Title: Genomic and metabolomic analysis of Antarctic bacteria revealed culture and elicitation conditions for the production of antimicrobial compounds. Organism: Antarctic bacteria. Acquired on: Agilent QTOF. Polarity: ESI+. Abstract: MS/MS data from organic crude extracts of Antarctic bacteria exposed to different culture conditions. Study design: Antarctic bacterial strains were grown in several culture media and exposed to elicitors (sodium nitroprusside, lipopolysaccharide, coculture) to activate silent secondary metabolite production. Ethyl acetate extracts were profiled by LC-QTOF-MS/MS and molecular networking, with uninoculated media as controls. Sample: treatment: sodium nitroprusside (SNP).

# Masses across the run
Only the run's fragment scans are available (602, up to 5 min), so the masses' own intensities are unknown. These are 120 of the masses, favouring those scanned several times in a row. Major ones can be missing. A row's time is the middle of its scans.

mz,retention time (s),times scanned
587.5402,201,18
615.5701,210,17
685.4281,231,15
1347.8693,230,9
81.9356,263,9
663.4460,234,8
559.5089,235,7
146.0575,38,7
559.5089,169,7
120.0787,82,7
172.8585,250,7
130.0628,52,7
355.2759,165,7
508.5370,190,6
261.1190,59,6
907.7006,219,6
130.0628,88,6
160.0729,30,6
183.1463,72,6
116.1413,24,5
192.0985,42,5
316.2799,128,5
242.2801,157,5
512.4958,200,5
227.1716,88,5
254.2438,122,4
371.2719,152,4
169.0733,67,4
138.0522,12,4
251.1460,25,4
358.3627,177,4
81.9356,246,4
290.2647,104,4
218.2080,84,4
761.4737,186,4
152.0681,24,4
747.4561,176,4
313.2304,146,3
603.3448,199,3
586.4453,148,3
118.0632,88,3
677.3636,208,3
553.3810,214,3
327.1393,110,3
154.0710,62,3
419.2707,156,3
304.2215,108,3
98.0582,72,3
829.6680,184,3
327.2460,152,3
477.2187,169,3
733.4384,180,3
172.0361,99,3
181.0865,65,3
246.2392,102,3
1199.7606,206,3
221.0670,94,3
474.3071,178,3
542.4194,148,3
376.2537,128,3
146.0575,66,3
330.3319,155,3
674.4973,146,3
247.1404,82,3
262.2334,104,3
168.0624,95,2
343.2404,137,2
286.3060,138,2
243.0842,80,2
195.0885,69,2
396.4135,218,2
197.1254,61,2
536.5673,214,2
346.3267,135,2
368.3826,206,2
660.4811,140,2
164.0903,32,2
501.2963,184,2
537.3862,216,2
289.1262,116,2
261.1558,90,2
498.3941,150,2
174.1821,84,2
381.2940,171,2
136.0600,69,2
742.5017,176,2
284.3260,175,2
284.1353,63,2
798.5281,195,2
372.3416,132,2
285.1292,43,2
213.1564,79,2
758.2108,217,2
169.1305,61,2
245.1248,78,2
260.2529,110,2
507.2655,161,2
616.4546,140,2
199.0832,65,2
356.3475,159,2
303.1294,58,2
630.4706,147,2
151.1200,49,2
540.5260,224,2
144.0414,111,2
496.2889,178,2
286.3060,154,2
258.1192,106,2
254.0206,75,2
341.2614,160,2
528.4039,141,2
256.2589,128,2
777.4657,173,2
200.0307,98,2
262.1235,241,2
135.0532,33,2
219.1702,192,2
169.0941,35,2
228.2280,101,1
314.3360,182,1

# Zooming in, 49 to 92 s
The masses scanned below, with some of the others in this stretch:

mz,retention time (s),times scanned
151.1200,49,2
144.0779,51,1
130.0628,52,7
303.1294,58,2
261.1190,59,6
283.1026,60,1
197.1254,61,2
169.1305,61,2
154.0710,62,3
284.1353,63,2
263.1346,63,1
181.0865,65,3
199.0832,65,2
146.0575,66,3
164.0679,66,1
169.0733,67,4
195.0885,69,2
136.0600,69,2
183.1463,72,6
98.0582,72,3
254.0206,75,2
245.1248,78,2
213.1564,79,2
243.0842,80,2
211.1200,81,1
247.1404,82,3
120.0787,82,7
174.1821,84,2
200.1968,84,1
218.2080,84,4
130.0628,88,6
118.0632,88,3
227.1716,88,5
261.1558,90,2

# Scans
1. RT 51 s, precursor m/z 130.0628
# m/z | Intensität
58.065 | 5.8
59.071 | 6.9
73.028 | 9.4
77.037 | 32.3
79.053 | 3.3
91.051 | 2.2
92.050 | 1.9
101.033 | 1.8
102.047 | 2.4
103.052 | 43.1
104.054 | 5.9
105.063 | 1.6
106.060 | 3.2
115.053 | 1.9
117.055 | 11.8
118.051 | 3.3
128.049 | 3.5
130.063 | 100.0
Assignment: Precursor loses HCN to 103.052. Low-mass fragments fit 73.028 C3H5O2+, 58.065 C3H8N+.

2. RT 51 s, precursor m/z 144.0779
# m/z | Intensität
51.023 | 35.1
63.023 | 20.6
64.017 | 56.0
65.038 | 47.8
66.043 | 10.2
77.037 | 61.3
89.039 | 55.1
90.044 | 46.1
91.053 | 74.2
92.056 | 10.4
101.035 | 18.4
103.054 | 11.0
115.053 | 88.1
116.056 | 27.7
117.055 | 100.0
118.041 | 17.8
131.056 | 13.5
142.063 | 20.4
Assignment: Low-mass fragments fit 63.023 C5H3+.

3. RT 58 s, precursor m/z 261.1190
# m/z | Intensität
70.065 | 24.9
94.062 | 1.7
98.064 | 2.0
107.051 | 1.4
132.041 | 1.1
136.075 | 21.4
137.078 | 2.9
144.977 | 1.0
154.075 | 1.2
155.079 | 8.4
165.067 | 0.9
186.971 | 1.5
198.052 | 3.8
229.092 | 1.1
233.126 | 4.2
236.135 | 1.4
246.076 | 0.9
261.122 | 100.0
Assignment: [M+H]+ of C14H16N2O3; a weak lead is cyclo(tyrosyl-prolyl), O=C1NC(Cc2ccc(O)cc2)C(=O)N2CCCC12 or something close to it. Confidence 0.63.
Peak formulas, by exact mass:
- 261.122 precursor
- 233.126 C13H17N2O2+ (CO lost)
- 198.052 C12H8NO2+
- 155.079 C7H11N2O2+
- 136.075 C8H10NO+
- 70.065 C4H8N+

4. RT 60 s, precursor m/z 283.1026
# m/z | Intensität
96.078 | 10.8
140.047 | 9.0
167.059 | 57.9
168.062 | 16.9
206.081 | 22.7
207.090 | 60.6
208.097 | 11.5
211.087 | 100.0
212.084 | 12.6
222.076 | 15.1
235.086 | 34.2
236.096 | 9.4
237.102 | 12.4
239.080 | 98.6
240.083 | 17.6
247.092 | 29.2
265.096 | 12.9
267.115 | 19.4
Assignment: Elutes with scan 3, and the two masses fit one molecule, C14H16N2O3, as [M+H]+ there and [M+Na]+ here. The ion is then C14H16N2NaO3+.
Peak formulas, by exact mass:
- 265.096 C14H14N2NaO2+ (H2O lost)
- 211.087 C13H11N2O+
- 208.097 C11H14NO3+ (C3H2NNa lost)
- 206.081 C11H12NO3+ (C3H4NNa lost)
- 140.047 C8H7NNa+
- 96.078 C4H11NNa+

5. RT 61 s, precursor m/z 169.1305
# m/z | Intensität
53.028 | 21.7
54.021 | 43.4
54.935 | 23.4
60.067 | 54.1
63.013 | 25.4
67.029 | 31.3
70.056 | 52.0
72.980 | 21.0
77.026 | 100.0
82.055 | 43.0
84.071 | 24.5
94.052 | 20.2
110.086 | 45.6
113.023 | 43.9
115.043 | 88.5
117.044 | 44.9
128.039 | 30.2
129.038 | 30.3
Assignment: No confident match or formula.

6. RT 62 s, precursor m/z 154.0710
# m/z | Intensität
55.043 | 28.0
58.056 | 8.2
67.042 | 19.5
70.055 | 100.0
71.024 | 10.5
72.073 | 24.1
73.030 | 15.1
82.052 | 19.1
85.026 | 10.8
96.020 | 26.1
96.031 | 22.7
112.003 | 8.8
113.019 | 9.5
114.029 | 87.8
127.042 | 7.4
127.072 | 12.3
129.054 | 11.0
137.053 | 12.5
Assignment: Low-mass fragments fit 71.024 C2H3N2O+.

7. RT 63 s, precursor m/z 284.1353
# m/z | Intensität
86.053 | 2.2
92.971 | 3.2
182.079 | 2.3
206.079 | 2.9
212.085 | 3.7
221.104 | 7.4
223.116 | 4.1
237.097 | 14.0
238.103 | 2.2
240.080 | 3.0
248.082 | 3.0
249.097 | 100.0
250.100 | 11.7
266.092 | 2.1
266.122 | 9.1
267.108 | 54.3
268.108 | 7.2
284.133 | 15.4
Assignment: Best ion formula, uncertain: C16H18N3O2+. A better scan would help confirm this.

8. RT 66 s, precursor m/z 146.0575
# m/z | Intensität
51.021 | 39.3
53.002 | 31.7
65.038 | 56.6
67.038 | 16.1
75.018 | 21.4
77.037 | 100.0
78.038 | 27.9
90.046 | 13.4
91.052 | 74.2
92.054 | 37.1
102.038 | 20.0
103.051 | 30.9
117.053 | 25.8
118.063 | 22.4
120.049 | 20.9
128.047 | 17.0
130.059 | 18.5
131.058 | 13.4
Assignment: Best ion formula, uncertain: C7H9NNaO+. Confidence 0.54.
Peak formulas, by exact mass:
- 128.047 C7H7NNa+ (H2O lost)
- 118.063 C6H9NNa+ (CO lost)
- 65.038 C5H5+ (C2H4NNaO lost)
- 53.002 C3HO+ (C4H8NNa lost)

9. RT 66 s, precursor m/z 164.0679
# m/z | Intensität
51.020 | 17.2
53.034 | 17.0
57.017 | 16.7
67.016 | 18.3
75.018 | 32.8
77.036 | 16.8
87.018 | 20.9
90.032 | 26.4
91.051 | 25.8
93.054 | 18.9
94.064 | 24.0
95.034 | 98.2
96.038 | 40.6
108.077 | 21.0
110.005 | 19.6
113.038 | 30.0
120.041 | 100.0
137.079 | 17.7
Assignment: Best ion formula, uncertain: C7H11NNaO2+. This ion alone may not settle the call. Confidence 0.63.
Peak formulas, by exact mass:
- 120.041 C5H7NNaO+ (C2H4O lost)
- 108.077 C5H11NNa+ (C2O2 lost)
- 94.064 C6H8N+ (CH3NaO2 lost)
- 90.032 C4H5NNa+ (C3H6O2 lost)

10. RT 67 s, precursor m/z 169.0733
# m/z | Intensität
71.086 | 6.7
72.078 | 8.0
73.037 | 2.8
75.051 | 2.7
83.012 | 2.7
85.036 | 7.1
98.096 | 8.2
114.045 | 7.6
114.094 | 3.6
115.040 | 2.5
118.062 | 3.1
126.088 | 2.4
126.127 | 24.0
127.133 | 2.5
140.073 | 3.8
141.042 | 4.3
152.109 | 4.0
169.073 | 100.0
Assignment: Best ion formula, uncertain: C9H10N2Na+. This ion alone may not settle the call.

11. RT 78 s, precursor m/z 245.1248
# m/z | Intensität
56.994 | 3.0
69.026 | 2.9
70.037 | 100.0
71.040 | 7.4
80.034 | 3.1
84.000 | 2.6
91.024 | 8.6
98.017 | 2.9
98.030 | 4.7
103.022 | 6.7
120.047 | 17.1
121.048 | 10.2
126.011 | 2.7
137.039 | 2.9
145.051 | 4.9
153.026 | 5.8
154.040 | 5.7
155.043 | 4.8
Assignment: Best ion formula, uncertain: C14H17N2O2+. A better scan would help confirm this. Some main peaks are unassigned, so the spectrum may be mixed.

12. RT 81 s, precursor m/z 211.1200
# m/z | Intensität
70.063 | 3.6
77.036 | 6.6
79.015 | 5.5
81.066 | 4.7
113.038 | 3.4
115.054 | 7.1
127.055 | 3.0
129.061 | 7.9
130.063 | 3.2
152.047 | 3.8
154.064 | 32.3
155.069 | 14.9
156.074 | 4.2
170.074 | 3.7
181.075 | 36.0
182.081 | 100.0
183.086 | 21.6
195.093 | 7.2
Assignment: Composition C14H15N2+; not identified further. A better scan would help confirm this. Some main peaks are unassigned, so the spectrum may be mixed.

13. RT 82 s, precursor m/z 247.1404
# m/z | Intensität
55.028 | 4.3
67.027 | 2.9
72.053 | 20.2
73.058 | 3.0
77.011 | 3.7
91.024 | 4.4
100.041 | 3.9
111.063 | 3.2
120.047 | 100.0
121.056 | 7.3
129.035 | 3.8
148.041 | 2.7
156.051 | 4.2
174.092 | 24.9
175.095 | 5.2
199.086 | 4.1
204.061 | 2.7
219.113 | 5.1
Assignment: Best ion formula, uncertain: C14H19N2O2+. A better scan would help confirm this. Some main peaks are unassigned, so the spectrum may be mixed.

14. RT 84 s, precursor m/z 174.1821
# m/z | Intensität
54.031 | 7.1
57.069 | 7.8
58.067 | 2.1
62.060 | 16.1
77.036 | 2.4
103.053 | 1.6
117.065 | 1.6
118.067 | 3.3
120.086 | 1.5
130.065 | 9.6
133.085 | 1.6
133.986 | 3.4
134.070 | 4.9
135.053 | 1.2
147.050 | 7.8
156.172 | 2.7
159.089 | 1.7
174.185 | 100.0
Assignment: Precursor loses H2O to 156.172.

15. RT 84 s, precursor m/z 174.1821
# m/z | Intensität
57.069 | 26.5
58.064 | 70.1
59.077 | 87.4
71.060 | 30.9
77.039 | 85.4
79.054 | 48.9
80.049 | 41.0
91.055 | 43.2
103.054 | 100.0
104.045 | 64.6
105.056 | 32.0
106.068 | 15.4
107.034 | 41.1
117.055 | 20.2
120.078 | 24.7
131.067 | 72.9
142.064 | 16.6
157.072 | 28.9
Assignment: Low-mass fragments fit 57.069 C4H9+.

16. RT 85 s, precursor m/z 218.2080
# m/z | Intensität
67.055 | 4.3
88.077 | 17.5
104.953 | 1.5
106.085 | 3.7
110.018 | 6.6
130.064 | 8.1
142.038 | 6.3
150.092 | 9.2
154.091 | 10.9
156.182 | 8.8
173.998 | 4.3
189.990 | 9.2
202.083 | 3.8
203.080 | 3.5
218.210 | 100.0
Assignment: No confident match or formula.

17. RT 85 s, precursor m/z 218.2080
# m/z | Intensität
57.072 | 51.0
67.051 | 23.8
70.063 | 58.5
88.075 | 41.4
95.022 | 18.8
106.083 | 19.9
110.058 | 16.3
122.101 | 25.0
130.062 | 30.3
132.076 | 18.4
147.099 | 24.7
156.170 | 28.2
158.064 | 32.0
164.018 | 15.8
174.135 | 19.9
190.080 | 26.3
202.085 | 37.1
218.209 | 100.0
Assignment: Unassigned.

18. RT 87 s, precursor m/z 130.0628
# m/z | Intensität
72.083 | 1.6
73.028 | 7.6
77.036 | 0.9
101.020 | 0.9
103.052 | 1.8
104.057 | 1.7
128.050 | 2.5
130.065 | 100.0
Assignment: Precursor loses HCN to 103.052. Low-mass fragments fit 73.028 C3H5O2+.

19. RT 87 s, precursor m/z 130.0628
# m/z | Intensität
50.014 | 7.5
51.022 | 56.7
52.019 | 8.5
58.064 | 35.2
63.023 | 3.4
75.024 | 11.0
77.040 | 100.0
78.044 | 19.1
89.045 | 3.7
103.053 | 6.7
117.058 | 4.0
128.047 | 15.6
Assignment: Low-mass fragments fit 52.019 C3H2N+.

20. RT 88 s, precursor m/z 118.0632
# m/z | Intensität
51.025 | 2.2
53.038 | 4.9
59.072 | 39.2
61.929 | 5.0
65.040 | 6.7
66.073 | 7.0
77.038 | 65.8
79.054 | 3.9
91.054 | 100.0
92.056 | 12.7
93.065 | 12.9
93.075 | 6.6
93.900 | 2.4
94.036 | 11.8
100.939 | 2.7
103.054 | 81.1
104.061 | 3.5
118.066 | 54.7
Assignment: Low-mass fragments fit 103.054 C8H7+, 65.040 C5H5+.

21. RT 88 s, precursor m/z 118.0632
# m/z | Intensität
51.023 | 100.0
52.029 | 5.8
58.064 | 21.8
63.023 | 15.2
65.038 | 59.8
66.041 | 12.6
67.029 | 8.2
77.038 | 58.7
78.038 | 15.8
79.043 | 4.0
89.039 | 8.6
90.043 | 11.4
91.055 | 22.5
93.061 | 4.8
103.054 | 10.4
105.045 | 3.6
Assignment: Low-mass fragments fit 51.023 C4H3+.

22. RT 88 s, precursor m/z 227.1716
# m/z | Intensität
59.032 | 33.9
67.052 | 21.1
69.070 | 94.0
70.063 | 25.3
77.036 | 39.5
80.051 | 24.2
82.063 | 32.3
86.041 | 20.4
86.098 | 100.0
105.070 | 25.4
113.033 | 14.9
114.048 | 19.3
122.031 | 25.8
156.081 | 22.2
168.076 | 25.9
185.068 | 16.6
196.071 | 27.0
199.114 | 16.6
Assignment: Low-mass fragments fit 113.033 C4H5N2O2+, 70.063 C4H8N+. Often a marker: 70.063 (proline immonium); isomers are possible.

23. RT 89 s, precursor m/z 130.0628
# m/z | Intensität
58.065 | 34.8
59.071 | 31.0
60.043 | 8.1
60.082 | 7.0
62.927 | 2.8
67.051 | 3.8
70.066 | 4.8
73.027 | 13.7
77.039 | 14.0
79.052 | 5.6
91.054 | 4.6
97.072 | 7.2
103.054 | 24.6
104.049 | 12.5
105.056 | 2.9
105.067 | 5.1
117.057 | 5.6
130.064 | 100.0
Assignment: Low-mass fragments fit 91.054 C7H7+, 77.039 C6H5+, 73.027 C3H5O2+, 58.065 C3H8N+.

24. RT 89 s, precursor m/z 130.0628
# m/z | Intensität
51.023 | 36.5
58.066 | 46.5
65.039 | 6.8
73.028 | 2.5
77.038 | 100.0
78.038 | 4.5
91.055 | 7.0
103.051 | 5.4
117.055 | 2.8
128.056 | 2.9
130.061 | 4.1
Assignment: Low-mass fragments fit 91.055 C7H7+, 77.038 C6H5+, 65.039 C5H5+, 58.066 C3H8N+, 51.023 C4H3+.

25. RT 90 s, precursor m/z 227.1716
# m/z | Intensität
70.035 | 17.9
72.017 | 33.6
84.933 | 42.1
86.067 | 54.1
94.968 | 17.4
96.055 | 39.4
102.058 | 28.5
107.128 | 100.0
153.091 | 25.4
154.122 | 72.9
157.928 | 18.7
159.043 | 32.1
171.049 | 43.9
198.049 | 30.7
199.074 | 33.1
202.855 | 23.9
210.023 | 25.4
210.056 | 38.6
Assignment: Unassigned.

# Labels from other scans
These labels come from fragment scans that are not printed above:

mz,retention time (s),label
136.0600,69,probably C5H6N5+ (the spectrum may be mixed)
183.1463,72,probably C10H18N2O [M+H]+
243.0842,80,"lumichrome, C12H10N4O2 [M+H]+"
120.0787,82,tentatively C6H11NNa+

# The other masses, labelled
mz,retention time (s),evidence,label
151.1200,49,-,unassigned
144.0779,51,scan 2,unassigned
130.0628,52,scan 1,unassigned
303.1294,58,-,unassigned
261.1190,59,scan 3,"tentatively cyclo(tyrosyl-prolyl) or an isomer, C14H16N2O3 [M+H]+"
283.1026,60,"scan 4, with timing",probably [M+Na]+ of the molecule that gives 261.1190 (tentatively cyclo(tyrosyl-prolyl) or an isomer)
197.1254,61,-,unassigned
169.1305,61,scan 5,unassigned
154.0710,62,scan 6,unassigned
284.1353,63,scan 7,tentatively C16H18N3O2+
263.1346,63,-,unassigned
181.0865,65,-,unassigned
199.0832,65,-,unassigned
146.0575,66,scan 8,tentatively C7H9NNaO+
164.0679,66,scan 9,tentatively C7H11NNaO2+
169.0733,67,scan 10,tentatively C9H10N2Na+
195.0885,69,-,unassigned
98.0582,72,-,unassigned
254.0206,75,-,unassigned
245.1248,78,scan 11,tentatively C14H17N2O2+ (the spectrum may be mixed)
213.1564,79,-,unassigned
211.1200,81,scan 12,probably C14H15N2+ (the spectrum may be mixed)
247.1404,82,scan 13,tentatively C14H19N2O2+ (the spectrum may be mixed)
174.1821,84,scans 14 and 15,unassigned
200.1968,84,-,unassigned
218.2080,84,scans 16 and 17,unassigned
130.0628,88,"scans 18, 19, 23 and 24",unassigned
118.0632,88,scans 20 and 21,unassigned
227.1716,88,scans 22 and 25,unassigned
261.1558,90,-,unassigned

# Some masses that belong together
- At 59 s, 2 masses probably come from one molecule, tentatively cyclo(tyrosyl-prolyl) or an isomer (C14H16N2O3): 261.1190 [M+H]+ and 283.1026 [M+Na]+.